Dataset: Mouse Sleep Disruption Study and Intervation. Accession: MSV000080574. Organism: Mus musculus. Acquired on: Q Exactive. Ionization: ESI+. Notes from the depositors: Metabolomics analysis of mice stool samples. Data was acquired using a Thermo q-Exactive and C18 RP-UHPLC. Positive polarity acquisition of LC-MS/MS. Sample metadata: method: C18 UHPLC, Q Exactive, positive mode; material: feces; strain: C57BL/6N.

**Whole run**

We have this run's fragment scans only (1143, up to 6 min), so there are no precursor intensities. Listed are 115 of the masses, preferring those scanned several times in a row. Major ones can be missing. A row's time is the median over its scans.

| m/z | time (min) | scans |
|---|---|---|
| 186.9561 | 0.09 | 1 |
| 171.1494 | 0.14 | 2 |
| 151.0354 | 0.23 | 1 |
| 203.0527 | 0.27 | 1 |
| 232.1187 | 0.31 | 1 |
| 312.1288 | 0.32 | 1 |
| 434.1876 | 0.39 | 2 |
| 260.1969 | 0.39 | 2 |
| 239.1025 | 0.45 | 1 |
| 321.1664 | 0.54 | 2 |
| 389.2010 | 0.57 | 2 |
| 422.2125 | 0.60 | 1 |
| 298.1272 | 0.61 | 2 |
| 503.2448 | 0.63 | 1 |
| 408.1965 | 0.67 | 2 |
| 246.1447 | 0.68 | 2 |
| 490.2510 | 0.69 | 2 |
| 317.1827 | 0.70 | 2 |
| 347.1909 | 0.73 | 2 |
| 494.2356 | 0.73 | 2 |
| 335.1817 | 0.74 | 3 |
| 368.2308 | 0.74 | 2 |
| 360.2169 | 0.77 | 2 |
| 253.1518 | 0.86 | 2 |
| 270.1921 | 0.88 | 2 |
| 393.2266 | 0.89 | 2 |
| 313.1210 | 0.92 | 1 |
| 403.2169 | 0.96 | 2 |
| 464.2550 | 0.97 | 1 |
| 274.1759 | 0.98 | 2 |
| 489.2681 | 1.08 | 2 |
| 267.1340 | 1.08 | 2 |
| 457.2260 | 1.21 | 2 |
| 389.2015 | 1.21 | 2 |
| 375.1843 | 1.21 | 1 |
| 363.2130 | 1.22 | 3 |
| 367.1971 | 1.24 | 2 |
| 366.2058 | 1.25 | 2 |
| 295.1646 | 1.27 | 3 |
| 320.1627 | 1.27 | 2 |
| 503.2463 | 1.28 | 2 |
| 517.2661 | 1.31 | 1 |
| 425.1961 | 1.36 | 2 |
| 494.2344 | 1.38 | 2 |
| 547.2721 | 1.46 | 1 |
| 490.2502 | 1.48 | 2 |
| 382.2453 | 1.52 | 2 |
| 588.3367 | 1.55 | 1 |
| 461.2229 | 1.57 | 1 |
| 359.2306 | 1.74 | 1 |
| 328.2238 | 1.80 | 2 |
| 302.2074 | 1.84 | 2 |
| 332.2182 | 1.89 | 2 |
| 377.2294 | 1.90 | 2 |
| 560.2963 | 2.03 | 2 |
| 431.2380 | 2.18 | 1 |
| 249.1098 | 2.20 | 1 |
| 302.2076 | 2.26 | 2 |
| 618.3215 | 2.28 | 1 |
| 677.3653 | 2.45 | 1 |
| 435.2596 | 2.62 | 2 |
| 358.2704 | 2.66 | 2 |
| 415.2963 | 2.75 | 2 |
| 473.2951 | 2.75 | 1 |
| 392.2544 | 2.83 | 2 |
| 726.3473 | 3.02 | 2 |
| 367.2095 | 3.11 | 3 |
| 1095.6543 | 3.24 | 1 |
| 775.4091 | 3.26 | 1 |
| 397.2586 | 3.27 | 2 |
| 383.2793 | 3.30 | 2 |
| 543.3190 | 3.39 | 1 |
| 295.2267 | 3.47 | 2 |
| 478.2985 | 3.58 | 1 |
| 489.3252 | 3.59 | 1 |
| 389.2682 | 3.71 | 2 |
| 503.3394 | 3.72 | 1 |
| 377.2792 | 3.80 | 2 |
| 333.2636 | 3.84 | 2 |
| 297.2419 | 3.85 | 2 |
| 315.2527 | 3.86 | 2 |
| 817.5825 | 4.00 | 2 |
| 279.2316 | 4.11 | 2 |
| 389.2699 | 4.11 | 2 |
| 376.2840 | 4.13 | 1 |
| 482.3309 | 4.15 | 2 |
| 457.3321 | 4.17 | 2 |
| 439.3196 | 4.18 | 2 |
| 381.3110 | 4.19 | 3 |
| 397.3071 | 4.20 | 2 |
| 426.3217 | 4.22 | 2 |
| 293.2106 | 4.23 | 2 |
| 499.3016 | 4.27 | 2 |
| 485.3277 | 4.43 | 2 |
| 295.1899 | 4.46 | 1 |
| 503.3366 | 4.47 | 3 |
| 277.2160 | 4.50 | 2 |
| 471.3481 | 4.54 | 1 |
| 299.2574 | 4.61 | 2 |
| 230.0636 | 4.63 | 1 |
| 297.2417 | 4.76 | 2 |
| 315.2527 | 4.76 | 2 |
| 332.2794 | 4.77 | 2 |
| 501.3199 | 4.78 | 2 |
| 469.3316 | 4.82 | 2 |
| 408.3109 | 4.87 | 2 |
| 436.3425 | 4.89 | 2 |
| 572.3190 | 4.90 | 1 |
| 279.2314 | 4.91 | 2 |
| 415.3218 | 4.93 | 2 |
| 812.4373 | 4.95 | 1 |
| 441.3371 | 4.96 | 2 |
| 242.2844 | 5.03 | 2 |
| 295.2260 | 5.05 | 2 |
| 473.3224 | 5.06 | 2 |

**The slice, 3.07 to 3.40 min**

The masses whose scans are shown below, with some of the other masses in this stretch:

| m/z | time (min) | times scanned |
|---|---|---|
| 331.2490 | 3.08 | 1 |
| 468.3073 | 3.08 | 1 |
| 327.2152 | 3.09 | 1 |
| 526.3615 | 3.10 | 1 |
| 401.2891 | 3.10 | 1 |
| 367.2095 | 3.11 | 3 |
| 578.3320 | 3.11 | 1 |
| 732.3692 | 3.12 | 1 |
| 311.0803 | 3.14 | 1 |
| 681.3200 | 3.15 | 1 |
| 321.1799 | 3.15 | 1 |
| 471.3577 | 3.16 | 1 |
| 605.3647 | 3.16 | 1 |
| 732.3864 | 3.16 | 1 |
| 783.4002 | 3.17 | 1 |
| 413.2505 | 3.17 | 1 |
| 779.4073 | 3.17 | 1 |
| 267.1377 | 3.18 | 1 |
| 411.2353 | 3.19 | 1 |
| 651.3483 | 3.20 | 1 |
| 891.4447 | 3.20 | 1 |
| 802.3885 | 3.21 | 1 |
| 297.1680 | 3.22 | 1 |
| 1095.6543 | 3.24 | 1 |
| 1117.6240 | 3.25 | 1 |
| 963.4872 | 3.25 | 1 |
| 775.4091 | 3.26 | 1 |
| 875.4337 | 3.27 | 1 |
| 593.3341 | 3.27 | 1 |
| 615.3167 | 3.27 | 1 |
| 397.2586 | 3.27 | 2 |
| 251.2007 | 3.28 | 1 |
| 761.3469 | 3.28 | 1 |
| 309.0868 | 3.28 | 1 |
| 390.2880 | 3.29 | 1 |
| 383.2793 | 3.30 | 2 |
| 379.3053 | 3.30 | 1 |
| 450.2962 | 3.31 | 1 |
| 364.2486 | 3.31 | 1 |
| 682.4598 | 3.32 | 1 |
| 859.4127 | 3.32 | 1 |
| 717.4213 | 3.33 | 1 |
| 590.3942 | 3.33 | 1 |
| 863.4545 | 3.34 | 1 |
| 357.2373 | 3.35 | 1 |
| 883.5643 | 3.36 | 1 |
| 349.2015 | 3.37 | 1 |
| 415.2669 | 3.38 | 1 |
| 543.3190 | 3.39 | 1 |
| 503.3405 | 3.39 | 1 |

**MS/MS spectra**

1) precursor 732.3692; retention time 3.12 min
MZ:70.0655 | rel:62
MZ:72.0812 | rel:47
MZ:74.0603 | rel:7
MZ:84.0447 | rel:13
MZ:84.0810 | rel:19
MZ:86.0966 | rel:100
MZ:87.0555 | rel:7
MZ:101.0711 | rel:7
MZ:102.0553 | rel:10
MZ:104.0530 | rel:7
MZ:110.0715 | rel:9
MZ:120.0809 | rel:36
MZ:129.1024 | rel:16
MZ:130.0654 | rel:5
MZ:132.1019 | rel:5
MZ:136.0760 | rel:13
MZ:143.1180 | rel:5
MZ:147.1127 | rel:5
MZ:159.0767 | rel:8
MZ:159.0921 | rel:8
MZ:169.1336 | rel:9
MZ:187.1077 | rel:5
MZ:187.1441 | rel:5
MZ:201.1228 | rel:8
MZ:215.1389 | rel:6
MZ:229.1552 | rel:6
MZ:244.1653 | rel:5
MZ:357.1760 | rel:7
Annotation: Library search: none. No confident formula. Fragments with one fitting formula: 159.0921 C10H11N2+, 159.0767 C6H11N2O3+, 147.1127 C6H15N2O2+, 136.0760 C8H10NO+, 130.0654 C9H8N+, 102.0553 C4H8NO2+, 101.0711 C4H9N2O+, 87.0555 C3H7N2O+, 86.0966 C5H12N+, 84.0810 C5H10N+, 84.0447 C4H6NO+, 74.0603 C3H8NO+, 72.0812 C4H10N+, 70.0655 C4H8N+. Possible markers: 86.0966 (leucine or isoleucine immonium), 84.0810 (lysine or pipecolate immonium), 70.0655 (proline immonium).

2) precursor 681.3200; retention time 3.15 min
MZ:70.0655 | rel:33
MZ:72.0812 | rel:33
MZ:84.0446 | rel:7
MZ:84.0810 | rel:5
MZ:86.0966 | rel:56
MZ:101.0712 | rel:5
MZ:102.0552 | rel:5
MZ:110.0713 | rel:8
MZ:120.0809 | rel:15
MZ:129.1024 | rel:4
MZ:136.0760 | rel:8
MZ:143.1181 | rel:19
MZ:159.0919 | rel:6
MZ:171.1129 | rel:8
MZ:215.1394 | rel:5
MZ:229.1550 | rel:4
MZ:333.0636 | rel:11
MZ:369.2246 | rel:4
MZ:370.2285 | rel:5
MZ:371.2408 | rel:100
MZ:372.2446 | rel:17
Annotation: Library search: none. No confident formula. Fragments with one fitting formula: 159.0919 C10H11N2+, 143.1181 C7H15N2O+, 136.0760 C8H10NO+, 110.0713 C5H8N3+, 101.0712 C4H9N2O+, 86.0966 C5H12N+, 84.0446 C4H6NO+, 72.0812 C4H10N+, 70.0655 C4H8N+. Possible markers: 86.0966 (leucine or isoleucine immonium), 70.0655 (proline immonium).

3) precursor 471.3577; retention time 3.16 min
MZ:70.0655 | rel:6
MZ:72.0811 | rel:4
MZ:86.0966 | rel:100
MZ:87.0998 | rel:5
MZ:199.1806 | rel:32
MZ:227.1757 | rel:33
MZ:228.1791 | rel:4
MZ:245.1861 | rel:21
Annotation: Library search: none. Tentative formulas, best first: C29H47N2O3+ 0.70. The first would be C29H46N2O3 as [M+H]+. Assuming C29H47N2O3+: peaks explained: 245.1861 C12H25N2O3+, 227.1757 C12H23N2O2+, 199.1806 C11H23N2O+, 86.0966 C5H12N+, 72.0811 C4H10N+, 70.0655 C4H8N+.

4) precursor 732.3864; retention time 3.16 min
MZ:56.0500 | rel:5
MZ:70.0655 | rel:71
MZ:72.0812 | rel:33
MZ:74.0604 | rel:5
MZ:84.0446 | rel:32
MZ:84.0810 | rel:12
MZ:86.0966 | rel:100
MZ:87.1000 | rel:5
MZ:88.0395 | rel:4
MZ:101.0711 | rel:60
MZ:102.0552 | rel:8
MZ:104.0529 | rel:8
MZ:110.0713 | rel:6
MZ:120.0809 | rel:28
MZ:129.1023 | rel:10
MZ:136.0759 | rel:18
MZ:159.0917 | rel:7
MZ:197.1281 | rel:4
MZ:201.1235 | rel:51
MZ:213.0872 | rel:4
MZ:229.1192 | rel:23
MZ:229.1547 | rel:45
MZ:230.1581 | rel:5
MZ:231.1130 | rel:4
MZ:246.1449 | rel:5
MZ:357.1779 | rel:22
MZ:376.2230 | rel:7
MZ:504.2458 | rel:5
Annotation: Ion formula probably C37H50N9O7+. This ion alone may not settle the call.
Annotated peaks:
246.1449 = C10H20N3O4+
231.1130 = C13H15N2O2+
229.1547 = C11H21N2O3+
213.0872 = C9H13N2O4+
201.1235 = C9H17N2O3+
197.1281 = C10H17N2O2+
159.0917 = C10H11N2+
136.0759 = C8H10NO+
110.0713 = C5H8N3+
102.0552 = C4H8NO2+
101.0711 = C4H9N2O+
88.0395 = C3H6NO2+
86.0966 = C5H12N+
84.0810 = C5H10N+
84.0446 = C4H6NO+
74.0604 = C3H8NO+
72.0812 = C4H10N+
70.0655 = C4H8N+
56.0500 = C3H6N+

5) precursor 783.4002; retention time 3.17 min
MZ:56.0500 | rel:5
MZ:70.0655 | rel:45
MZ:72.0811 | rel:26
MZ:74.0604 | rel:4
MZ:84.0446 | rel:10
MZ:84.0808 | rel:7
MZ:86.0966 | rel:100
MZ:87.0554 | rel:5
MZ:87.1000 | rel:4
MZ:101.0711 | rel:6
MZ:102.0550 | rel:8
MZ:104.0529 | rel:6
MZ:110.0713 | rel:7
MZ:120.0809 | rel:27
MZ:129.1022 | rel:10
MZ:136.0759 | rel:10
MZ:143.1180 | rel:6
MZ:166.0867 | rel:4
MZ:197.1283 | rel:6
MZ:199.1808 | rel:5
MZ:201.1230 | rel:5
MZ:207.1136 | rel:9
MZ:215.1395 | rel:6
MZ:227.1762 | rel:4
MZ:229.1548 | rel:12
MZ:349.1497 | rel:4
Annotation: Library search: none. No confident formula. Fragments with one fitting formula: 136.0759 C8H10NO+, 110.0713 C5H8N3+, 102.0550 C4H8NO2+, 101.0711 C4H9N2O+, 86.0966 C5H12N+, 84.0808 C5H10N+, 84.0446 C4H6NO+, 72.0811 C4H10N+, 70.0655 C4H8N+. Possible markers: 86.0966 (leucine or isoleucine immonium), 70.0655 (proline immonium).

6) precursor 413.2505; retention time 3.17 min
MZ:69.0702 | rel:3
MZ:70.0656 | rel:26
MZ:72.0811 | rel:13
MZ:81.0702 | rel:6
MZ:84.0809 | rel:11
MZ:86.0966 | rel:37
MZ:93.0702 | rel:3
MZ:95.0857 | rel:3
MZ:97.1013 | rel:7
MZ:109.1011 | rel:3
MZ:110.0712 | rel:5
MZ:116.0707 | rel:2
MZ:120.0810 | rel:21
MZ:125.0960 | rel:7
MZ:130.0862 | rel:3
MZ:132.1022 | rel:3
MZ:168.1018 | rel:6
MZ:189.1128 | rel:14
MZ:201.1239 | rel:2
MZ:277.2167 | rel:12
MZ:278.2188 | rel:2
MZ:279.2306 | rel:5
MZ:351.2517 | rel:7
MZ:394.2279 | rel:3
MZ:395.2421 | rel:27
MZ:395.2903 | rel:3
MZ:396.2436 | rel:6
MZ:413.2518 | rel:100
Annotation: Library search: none. Tentative formulas, best first: C18H33N6O5+ 0.38. Fragments with one fitting formula: 132.1022 C6H14NO2+, 116.0707 C5H10NO2+, 110.0712 C5H8N3+, 109.1011 C8H13+, 97.1013 C7H13+, 95.0857 C7H11+, 93.0702 C7H9+, 86.0966 C5H12N+, 84.0809 C5H10N+, 81.0702 C6H9+, 72.0811 C4H10N+, 70.0656 C4H8N+, 69.0702 C5H9+. Possible markers: 86.0966 (leucine or isoleucine immonium), 84.0809 (lysine or pipecolate immonium), 70.0656 (proline immonium).

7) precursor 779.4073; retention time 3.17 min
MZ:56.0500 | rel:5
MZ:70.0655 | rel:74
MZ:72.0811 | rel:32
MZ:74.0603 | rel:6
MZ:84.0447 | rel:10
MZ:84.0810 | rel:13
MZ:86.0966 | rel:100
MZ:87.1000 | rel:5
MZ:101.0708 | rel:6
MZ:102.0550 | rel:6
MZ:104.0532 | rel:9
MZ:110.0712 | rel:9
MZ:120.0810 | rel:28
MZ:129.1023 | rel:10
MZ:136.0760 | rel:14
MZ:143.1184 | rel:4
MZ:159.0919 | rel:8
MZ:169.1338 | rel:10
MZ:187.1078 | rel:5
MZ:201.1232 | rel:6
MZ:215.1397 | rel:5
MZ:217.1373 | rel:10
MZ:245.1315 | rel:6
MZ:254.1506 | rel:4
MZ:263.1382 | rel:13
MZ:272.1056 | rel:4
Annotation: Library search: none. No confident formula. Fragments with one fitting formula: 159.0919 C10H11N2+, 136.0760 C8H10NO+, 110.0712 C5H8N3+, 102.0550 C4H8NO2+, 101.0708 C4H9N2O+, 86.0966 C5H12N+, 84.0810 C5H10N+, 84.0447 C4H6NO+, 74.0603 C3H8NO+, 72.0811 C4H10N+, 70.0655 C4H8N+, 56.0500 C3H6N+. Possible markers: 86.0966 (leucine or isoleucine immonium), 70.0655 (proline immonium).

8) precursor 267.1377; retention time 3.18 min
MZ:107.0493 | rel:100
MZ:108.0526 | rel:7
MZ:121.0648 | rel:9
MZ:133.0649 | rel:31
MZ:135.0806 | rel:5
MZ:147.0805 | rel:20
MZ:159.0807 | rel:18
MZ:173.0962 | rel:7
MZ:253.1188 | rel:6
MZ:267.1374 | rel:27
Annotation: Ion C18H19O2+, likely [M+H]+ of C18H18O2; structure open.
Chance of each structure for C18H18O2 [M+H]+:
4b,5,6,10b,11,12-hexahydrochrysene-2,8-diol, Oc1ccc2c(c1)CCC1c3ccc(O)cc3CCC21 (8%)
Oc1ccc2c(c1)CCC1(C2)Cc2ccc(O)cc2C1 (5%)
Oc1ccc2c(c1)CC1(CC2)Cc2ccc(O)cc2C1 (4%)
something else (83%)
Annotated peaks:
267.1374 = C18H19O2+ precursor
173.0962 = C12H13O+ (loss of C6H6O)
159.0807 = C11H11O+ (loss of C7H8O)
147.0805 = C10H11O+ (loss of C8H8O)
135.0806 = C9H11O+ (loss of C9H8O)
133.0649 = C9H9O+ (loss of C9H10O)
121.0648 = C8H9O+ (loss of C10H10O)
107.0493 = C7H7O+ (loss of C11H12O)

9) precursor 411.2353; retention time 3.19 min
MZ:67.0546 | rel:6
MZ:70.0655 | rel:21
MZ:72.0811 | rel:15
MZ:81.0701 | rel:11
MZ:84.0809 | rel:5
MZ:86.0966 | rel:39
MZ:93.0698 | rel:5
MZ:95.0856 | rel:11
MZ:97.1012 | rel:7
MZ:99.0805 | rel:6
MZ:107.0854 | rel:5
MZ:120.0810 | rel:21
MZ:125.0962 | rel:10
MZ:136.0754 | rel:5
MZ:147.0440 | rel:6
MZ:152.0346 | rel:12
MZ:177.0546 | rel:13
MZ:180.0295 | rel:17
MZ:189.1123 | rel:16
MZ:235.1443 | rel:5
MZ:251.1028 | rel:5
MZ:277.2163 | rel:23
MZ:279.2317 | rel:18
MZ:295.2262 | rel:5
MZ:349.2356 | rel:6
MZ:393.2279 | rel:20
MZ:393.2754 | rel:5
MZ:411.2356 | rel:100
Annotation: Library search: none. No confident formula. Fragments with one fitting formula: 107.0854 C8H11+, 97.1012 C7H13+, 95.0856 C7H11+, 93.0698 C7H9+, 86.0966 C5H12N+, 84.0809 C5H10N+, 81.0701 C6H9+, 72.0811 C4H10N+, 70.0655 C4H8N+, 67.0546 C5H7+. Possible markers: 86.0966 (leucine or isoleucine immonium), 70.0655 (proline immonium).

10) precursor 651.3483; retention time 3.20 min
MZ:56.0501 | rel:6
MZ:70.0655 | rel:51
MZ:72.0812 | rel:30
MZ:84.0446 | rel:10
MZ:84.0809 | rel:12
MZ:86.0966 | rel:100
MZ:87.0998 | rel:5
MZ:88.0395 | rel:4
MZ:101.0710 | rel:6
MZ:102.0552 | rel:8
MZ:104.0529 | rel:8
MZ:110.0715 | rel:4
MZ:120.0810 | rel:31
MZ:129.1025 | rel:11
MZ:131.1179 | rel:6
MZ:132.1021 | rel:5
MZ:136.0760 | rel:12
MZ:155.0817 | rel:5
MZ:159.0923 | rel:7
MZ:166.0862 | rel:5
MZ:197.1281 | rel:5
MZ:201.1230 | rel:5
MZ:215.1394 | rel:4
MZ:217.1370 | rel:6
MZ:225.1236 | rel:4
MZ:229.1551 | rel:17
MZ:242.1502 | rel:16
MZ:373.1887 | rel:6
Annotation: Ion C34H47N6O7+, likely [M+H]+ of C34H46N6O7; structure open. A better scan would help confirm this.
Annotated peaks:
242.1502 = C11H20N3O3+
229.1551 = C11H21N2O3+
225.1236 = C11H17N2O3+
215.1394 = C10H19N2O3+
201.1230 = C9H17N2O3+
197.1281 = C10H17N2O2+
166.0862 = C9H12NO2+
159.0923 = C10H11N2+
155.0817 = C7H11N2O2+
136.0760 = C8H10NO+
132.1021 = C6H14NO2+
131.1179 = C6H15N2O+
110.0715 = C5H8N3+
102.0552 = C4H8NO2+
101.0710 = C4H9N2O+
88.0395 = C3H6NO2+
86.0966 = C5H12N+
84.0809 = C5H10N+
84.0446 = C4H6NO+
72.0812 = C4H10N+
70.0655 = C4H8N+
56.0501 = C3H6N+

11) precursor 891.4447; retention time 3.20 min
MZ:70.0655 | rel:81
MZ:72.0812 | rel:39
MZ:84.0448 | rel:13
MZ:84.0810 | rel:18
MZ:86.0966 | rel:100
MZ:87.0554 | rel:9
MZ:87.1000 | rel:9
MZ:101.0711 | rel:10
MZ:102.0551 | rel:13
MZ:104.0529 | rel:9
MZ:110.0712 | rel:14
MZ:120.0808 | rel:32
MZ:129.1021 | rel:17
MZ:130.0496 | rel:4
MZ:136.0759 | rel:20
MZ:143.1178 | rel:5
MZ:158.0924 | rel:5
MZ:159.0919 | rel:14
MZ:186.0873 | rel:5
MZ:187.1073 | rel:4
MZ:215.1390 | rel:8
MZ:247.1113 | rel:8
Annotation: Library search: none. No confident formula. Fragments with one fitting formula: 159.0919 C10H11N2+, 136.0759 C8H10NO+, 110.0712 C5H8N3+, 102.0551 C4H8NO2+, 101.0711 C4H9N2O+, 87.0554 C3H7N2O+, 86.0966 C5H12N+, 84.0810 C5H10N+, 84.0448 C4H6NO+, 72.0812 C4H10N+, 70.0655 C4H8N+. Possible markers: 136.0759 (tyrosine immonium), 86.0966 (leucine or isoleucine immonium), 84.0810 (lysine or pipecolate immonium).

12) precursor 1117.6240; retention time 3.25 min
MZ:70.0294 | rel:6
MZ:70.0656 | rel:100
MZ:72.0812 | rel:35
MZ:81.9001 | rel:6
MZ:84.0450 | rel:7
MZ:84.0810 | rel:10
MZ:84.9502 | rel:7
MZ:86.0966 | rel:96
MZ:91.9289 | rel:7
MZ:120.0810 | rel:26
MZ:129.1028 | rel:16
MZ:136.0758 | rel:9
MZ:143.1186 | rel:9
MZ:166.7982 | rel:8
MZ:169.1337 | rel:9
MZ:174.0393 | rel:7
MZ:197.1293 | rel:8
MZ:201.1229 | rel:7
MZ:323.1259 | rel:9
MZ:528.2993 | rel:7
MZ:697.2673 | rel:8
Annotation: Ion formula probably C50H86N12NaO15+. This ion alone may not settle the call.
Annotated peaks:
201.1229 = C9H17N2O3+
169.1337 = C9H17N2O+
143.1186 = C7H15N2O+
136.0758 = C8H10NO+
86.0966 = C5H12N+
84.0810 = C5H10N+
84.0450 = C4H6NO+
72.0812 = C4H10N+
70.0656 = C4H8N+
70.0294 = C3H4NO+

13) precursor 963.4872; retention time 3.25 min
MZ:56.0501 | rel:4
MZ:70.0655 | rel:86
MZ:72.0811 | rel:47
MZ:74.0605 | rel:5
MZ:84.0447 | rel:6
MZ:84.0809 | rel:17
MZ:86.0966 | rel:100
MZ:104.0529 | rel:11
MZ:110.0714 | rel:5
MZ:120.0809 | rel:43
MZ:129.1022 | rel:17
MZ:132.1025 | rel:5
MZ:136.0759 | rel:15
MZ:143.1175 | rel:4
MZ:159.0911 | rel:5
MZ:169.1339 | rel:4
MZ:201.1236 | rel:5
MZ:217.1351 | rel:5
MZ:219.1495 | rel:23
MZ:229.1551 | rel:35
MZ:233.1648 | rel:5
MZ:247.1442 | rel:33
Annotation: Ion formula probably C42H67N12O14+.
Annotated peaks:
247.1442 = C14H19N2O2+
233.1648 = C14H21N2O+
229.1551 = C11H21N2O3+
219.1495 = C13H19N2O+
201.1236 = C9H17N2O3+
169.1339 = C9H17N2O+
159.0911 = C10H11N2+
143.1175 = C7H15N2O+
136.0759 = C8H10NO+
132.1025 = C6H14NO2+
110.0714 = C5H8N3+
86.0966 = C5H12N+
84.0809 = C5H10N+
84.0447 = C4H6NO+
74.0605 = C3H8NO+
72.0811 = C4H10N+
70.0655 = C4H8N+
56.0501 = C3H6N+

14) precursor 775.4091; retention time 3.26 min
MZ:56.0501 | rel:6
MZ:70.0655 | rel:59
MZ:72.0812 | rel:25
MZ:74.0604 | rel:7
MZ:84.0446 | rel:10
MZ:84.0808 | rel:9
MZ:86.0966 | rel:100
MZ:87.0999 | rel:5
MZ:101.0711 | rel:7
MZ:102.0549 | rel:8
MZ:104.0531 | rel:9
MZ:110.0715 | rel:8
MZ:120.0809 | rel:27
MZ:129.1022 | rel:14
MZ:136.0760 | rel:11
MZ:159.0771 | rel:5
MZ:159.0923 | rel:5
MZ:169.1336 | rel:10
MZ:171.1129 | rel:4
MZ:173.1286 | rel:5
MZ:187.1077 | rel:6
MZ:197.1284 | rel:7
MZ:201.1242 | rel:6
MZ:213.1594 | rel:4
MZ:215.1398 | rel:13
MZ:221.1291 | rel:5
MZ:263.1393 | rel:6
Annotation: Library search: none. No confident formula. Fragments with one fitting formula: 159.0923 C10H11N2+, 136.0760 C8H10NO+, 102.0549 C4H8NO2+, 101.0711 C4H9N2O+, 86.0966 C5H12N+, 84.0808 C5H10N+, 84.0446 C4H6NO+, 74.0604 C3H8NO+, 72.0812 C4H10N+, 70.0655 C4H8N+, 56.0501 C3H6N+. Possible markers: 86.0966 (leucine or isoleucine immonium), 70.0655 (proline immonium).

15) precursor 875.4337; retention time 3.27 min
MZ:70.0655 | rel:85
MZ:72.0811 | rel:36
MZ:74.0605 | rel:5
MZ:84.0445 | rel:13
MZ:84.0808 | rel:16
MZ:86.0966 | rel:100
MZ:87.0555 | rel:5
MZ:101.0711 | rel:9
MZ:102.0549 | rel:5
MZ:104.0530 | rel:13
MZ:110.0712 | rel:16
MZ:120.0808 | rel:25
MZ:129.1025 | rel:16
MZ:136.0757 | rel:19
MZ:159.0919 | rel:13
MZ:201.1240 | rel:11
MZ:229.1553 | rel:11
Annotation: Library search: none. No confident formula. Fragments with one fitting formula: 159.0919 C10H11N2+, 110.0712 C5H8N3+, 102.0549 C4H8NO2+, 101.0711 C4H9N2O+, 86.0966 C5H12N+, 84.0808 C5H10N+, 84.0445 C4H6NO+, 74.0605 C3H8NO+, 72.0811 C4H10N+, 70.0655 C4H8N+. Possible markers: 110.0712 (histidine immonium), 86.0966 (leucine or isoleucine immonium), 84.0808 (lysine or pipecolate immonium).

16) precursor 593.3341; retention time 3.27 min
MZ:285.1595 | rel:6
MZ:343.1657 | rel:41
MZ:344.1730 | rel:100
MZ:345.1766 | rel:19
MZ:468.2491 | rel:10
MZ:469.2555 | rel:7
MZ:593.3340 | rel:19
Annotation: Ion C33H45N4O6+, likely [M+H]+ of C33H44N4O6; structure open. Likely class: Tetrapyrroles and derivatives.
Chance of each structure for C33H44N4O6 [M+H]+:
CCC1=C(C)C(Cc2[nH]c(C=C3N=C(CC4NC(=O)C(C)C4CC)C(C)=C3CCC(=O)O)c(CCC(=O)O)c2C)NC1=O (in silico) (16%)
something else (84%)
Annotated peaks:
593.3340 = C33H45N4O6+ precursor
468.2491 = C26H34N3O5+ (loss of C7H11NO)
344.1730 = C19H24N2O4+•
343.1657 = C19H23N2O4+
285.1595 = C17H21N2O2+

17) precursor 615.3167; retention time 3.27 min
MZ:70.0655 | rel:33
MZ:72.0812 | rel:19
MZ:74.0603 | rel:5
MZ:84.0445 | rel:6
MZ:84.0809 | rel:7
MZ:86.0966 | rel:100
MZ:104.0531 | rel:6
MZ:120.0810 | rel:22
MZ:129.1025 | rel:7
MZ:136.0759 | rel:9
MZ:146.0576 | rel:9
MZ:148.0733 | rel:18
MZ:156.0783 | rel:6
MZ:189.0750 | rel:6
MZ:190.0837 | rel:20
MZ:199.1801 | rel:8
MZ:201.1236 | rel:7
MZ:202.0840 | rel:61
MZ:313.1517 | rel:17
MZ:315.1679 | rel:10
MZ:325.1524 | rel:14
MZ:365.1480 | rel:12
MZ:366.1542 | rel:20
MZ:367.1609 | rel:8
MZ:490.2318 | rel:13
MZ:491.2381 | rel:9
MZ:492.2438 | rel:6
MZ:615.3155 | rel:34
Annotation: Comes out with scan 16, and together they fit one molecule, C33H44N4O6, as [M+H]+ there and [M+Na]+ here. [M+Na]+ of C33H44N4O6; best candidate, uncertain: Urobilinogen, CCC1=C(C)C(Cc2[nH]c(Cc3[nH]c(CC4NC(=O)C(C)=C4CC)c(C)c3CCC(=O)O)c(CCC(=O)O)c2C)NC1=O. Likely class: Tetrapyrroles and derivatives.
Chance of each structure for C33H44N4O6 [M+Na]+:
Urobilinogen, CCC1=C(C)C(Cc2[nH]c(Cc3[nH]c(CC4NC(=O)C(C)=C4CC)c(C)c3CCC(=O)O)c(CCC(=O)O)c2C)NC1=O (56%)
CCC1=C(C)C(Cc2[nH]c(Cc3[nH]c(CC4NC(=O)C(CC)=C4C)c(C)c3CCC(=O)O)c(CCC(=O)O)c2C)NC1=O (9%)
something else (35%)
Annotated peaks:
615.3155 = C33H44N4NaO6+ precursor
202.0840 = C10H13NNaO2+
201.1236 = C9H17N2O3+
199.1801 = C11H23N2O+
190.0837 = C9H13NNaO2+
156.0783 = C9H11NNa+
148.0733 = C7H11NNaO+
146.0576 = C7H9NNaO+
136.0759 = C8H10NO+
86.0966 = C5H12N+
84.0809 = C5H10N+
84.0445 = C4H6NO+
74.0603 = C3H8NO+
72.0812 = C4H10N+
70.0655 = C4H8N+

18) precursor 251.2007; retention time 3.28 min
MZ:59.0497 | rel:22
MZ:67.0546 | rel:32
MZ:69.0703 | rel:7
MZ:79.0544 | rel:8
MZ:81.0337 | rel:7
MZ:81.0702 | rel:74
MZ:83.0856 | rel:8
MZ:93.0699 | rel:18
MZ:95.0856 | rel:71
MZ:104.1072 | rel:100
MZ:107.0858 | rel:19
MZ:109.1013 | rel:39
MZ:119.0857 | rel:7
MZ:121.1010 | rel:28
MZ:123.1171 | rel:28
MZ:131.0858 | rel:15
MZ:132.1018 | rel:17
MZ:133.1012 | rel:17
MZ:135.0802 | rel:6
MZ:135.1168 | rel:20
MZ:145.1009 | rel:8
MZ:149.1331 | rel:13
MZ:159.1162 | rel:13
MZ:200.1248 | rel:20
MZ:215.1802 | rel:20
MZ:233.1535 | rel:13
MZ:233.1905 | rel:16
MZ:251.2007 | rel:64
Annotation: Ion formula C16H27O2+; adduct and structure open.
Annotated peaks:
251.2007 = C16H27O2+ precursor
233.1905 = C16H25O+ (loss of H2O)
215.1802 = C16H23+ (loss of 2 H2O)
149.1331 = C11H17+ (loss of C5H10O2)
135.1168 = C10H15+ (loss of C6H12O2)
135.0802 = C9H11O+ (loss of C7H16O)
133.1012 = C10H13+ (loss of C6H14O2)
131.0858 = C10H11+
123.1171 = C9H15+ (loss of C7H12O2)
121.1010 = C9H13+ (loss of C7H14O2)
119.0857 = C9H11+ (loss of C7H16O2)
109.1013 = C8H13+ (loss of C8H14O2)
107.0858 = C8H11+ (loss of C8H16O2)
95.0856 = C7H11+ (loss of C9H16O2)
93.0699 = C7H9+ (loss of C9H18O2)
83.0856 = C6H11+ (loss of C10H16O2)
81.0702 = C6H9+ (loss of C10H18O2)
81.0337 = C5H5O+ (loss of C11H22O)
79.0544 = C6H7+ (loss of C10H20O2)
69.0703 = C5H9+ (loss of C11H18O2)
67.0546 = C5H7+ (loss of C11H20O2)
59.0497 = C3H7O+ (loss of C13H20O)

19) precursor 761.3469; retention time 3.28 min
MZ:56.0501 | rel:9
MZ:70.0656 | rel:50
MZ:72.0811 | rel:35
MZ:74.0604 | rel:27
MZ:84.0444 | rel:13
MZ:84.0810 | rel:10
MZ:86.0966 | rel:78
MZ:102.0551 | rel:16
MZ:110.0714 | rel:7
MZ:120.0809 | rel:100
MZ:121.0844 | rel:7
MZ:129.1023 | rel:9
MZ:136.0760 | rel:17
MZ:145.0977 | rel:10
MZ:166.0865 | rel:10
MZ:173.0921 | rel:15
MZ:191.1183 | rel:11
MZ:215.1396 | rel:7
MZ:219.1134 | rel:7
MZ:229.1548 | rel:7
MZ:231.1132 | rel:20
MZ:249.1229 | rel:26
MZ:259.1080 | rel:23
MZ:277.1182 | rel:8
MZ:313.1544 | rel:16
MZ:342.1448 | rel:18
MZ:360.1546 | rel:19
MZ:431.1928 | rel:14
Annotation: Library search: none. No confident formula. Fragments with one fitting formula: 173.0921 C7H13N2O3+, 136.0760 C8H10NO+, 110.0714 C5H8N3+, 102.0551 C4H8NO2+, 86.0966 C5H12N+, 84.0810 C5H10N+, 84.0444 C4H6NO+, 74.0604 C3H8NO+, 72.0811 C4H10N+, 70.0656 C4H8N+, 56.0501 C3H6N+. Possible markers: 136.0760 (tyrosine immonium), 86.0966 (leucine or isoleucine immonium), 70.0656 (proline immonium).

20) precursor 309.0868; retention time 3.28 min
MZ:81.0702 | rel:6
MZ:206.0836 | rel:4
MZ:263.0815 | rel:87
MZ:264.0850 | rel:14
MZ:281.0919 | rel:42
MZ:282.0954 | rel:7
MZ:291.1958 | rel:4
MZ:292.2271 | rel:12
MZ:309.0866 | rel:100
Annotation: Likely Flazin, O=C(O)c1cc2c([nH]c3ccccc32)c(-c2ccc(CO)o2)n1 (C17H12N2O4, [M+H]+).
Chance of each structure for C17H12N2O4 [M+H]+:
Flazin, O=C(O)c1cc2c([nH]c3ccccc32)c(-c2ccc(CO)o2)n1 (78%)
something else (22%)
Annotated peaks:
309.0866 = C17H13N2O4+ precursor
281.0919 = C16H13N2O3+ (loss of CO)
263.0815 = C16H11N2O2+ (loss of CH2O2)

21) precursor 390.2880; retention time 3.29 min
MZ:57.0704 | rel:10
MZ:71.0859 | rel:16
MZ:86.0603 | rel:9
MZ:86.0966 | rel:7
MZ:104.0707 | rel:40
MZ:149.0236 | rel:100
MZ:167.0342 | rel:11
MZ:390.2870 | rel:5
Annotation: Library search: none. No confident formula. Fragments with one fitting formula: 104.0707 C4H10NO2+, 86.0966 C5H12N+, 86.0603 C4H8NO+, 71.0859 C5H11+, 57.0704 C4H9+.

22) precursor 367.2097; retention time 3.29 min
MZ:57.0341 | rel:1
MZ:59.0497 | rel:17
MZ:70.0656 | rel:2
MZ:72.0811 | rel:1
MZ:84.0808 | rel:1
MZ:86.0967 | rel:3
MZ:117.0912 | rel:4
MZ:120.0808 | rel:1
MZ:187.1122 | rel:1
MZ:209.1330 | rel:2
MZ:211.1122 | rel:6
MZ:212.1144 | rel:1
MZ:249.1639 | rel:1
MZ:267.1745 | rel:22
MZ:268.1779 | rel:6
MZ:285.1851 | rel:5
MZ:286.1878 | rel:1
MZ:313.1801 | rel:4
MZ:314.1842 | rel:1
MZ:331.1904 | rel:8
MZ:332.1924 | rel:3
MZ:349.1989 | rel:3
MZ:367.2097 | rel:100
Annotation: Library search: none. No confident formula. Mass differences fit H2O to 349.1989. Fragments with one fitting formula: 117.0912 C6H13O2+, 86.0967 C5H12N+, 70.0656 C4H8N+, 59.0497 C3H7O+, 57.0341 C3H5O+.

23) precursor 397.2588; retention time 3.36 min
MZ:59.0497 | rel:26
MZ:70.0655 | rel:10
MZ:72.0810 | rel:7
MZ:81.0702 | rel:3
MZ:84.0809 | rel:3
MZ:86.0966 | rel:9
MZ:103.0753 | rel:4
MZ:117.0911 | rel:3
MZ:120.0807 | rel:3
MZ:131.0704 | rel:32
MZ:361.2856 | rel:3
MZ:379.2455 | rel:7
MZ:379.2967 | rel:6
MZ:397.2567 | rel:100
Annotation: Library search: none. No confident formula. Fragments with one fitting formula: 131.0704 C6H11O3+, 86.0966 C5H12N+, 84.0809 C5H10N+, 81.0702 C6H9+, 72.0810 C4H10N+, 70.0655 C4H8N+, 59.0497 C3H7O+. Possible markers: 86.0966 (leucine or isoleucine immonium), 70.0655 (proline immonium).

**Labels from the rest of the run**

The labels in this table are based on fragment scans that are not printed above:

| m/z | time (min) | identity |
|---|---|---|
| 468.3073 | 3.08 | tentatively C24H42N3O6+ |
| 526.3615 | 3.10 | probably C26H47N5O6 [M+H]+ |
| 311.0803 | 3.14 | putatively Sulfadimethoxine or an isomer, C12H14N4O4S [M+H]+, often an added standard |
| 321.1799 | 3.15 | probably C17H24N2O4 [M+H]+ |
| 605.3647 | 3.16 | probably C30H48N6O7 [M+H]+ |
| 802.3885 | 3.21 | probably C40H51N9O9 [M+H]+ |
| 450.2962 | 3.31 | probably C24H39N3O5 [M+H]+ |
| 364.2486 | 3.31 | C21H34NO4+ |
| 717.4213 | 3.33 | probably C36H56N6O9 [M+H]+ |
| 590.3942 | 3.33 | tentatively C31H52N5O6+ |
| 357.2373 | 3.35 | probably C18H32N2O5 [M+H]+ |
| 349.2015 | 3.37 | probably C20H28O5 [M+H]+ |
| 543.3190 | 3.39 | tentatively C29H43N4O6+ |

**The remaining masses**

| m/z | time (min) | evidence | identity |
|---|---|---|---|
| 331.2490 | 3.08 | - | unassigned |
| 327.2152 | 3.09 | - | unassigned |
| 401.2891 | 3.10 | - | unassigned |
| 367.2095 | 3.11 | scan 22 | unassigned |
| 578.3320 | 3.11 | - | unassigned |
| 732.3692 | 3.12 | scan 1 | unassigned |
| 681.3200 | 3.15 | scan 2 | unassigned |
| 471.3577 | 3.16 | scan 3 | unassigned |
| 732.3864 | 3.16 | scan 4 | tentatively C37H50N9O7+ |
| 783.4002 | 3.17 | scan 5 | unassigned |
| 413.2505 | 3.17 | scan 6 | unassigned |
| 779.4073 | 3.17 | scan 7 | unassigned |
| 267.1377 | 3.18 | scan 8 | probably C18H18O2 [M+H]+ |
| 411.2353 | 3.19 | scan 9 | unassigned |
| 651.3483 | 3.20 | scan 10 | probably C34H46N6O7 [M+H]+ |
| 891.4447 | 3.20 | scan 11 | unassigned |
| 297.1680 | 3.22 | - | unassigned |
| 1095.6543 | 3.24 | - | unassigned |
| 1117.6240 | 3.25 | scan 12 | tentatively C50H86N12NaO15+ |
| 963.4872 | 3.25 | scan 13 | tentatively C42H67N12O14+ |
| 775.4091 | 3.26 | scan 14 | unassigned |
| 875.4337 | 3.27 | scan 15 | unassigned |
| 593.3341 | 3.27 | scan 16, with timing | probably [M+H]+ of the molecule that gives 615.3167 (tentatively Urobilinogen) |
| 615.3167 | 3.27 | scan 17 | tentatively Urobilinogen, C33H44N4O6 [M+Na]+ |
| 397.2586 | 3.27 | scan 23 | unassigned |
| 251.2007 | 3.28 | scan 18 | C16H27O2+ |
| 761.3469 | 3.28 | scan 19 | unassigned |
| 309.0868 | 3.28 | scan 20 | likely Flazin, C17H12N2O4 [M+H]+ |
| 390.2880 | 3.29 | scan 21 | unassigned |
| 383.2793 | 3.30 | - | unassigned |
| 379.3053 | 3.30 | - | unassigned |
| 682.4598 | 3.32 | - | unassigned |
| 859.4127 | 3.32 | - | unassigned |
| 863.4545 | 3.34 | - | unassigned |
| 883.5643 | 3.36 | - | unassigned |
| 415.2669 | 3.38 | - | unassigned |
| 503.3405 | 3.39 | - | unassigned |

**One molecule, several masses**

- At 3.27 min, 2 masses probably come from one molecule, tentatively Urobilinogen (C33H44N4O6): 615.3167 [M+Na]+ and 593.3341 [M+H]+.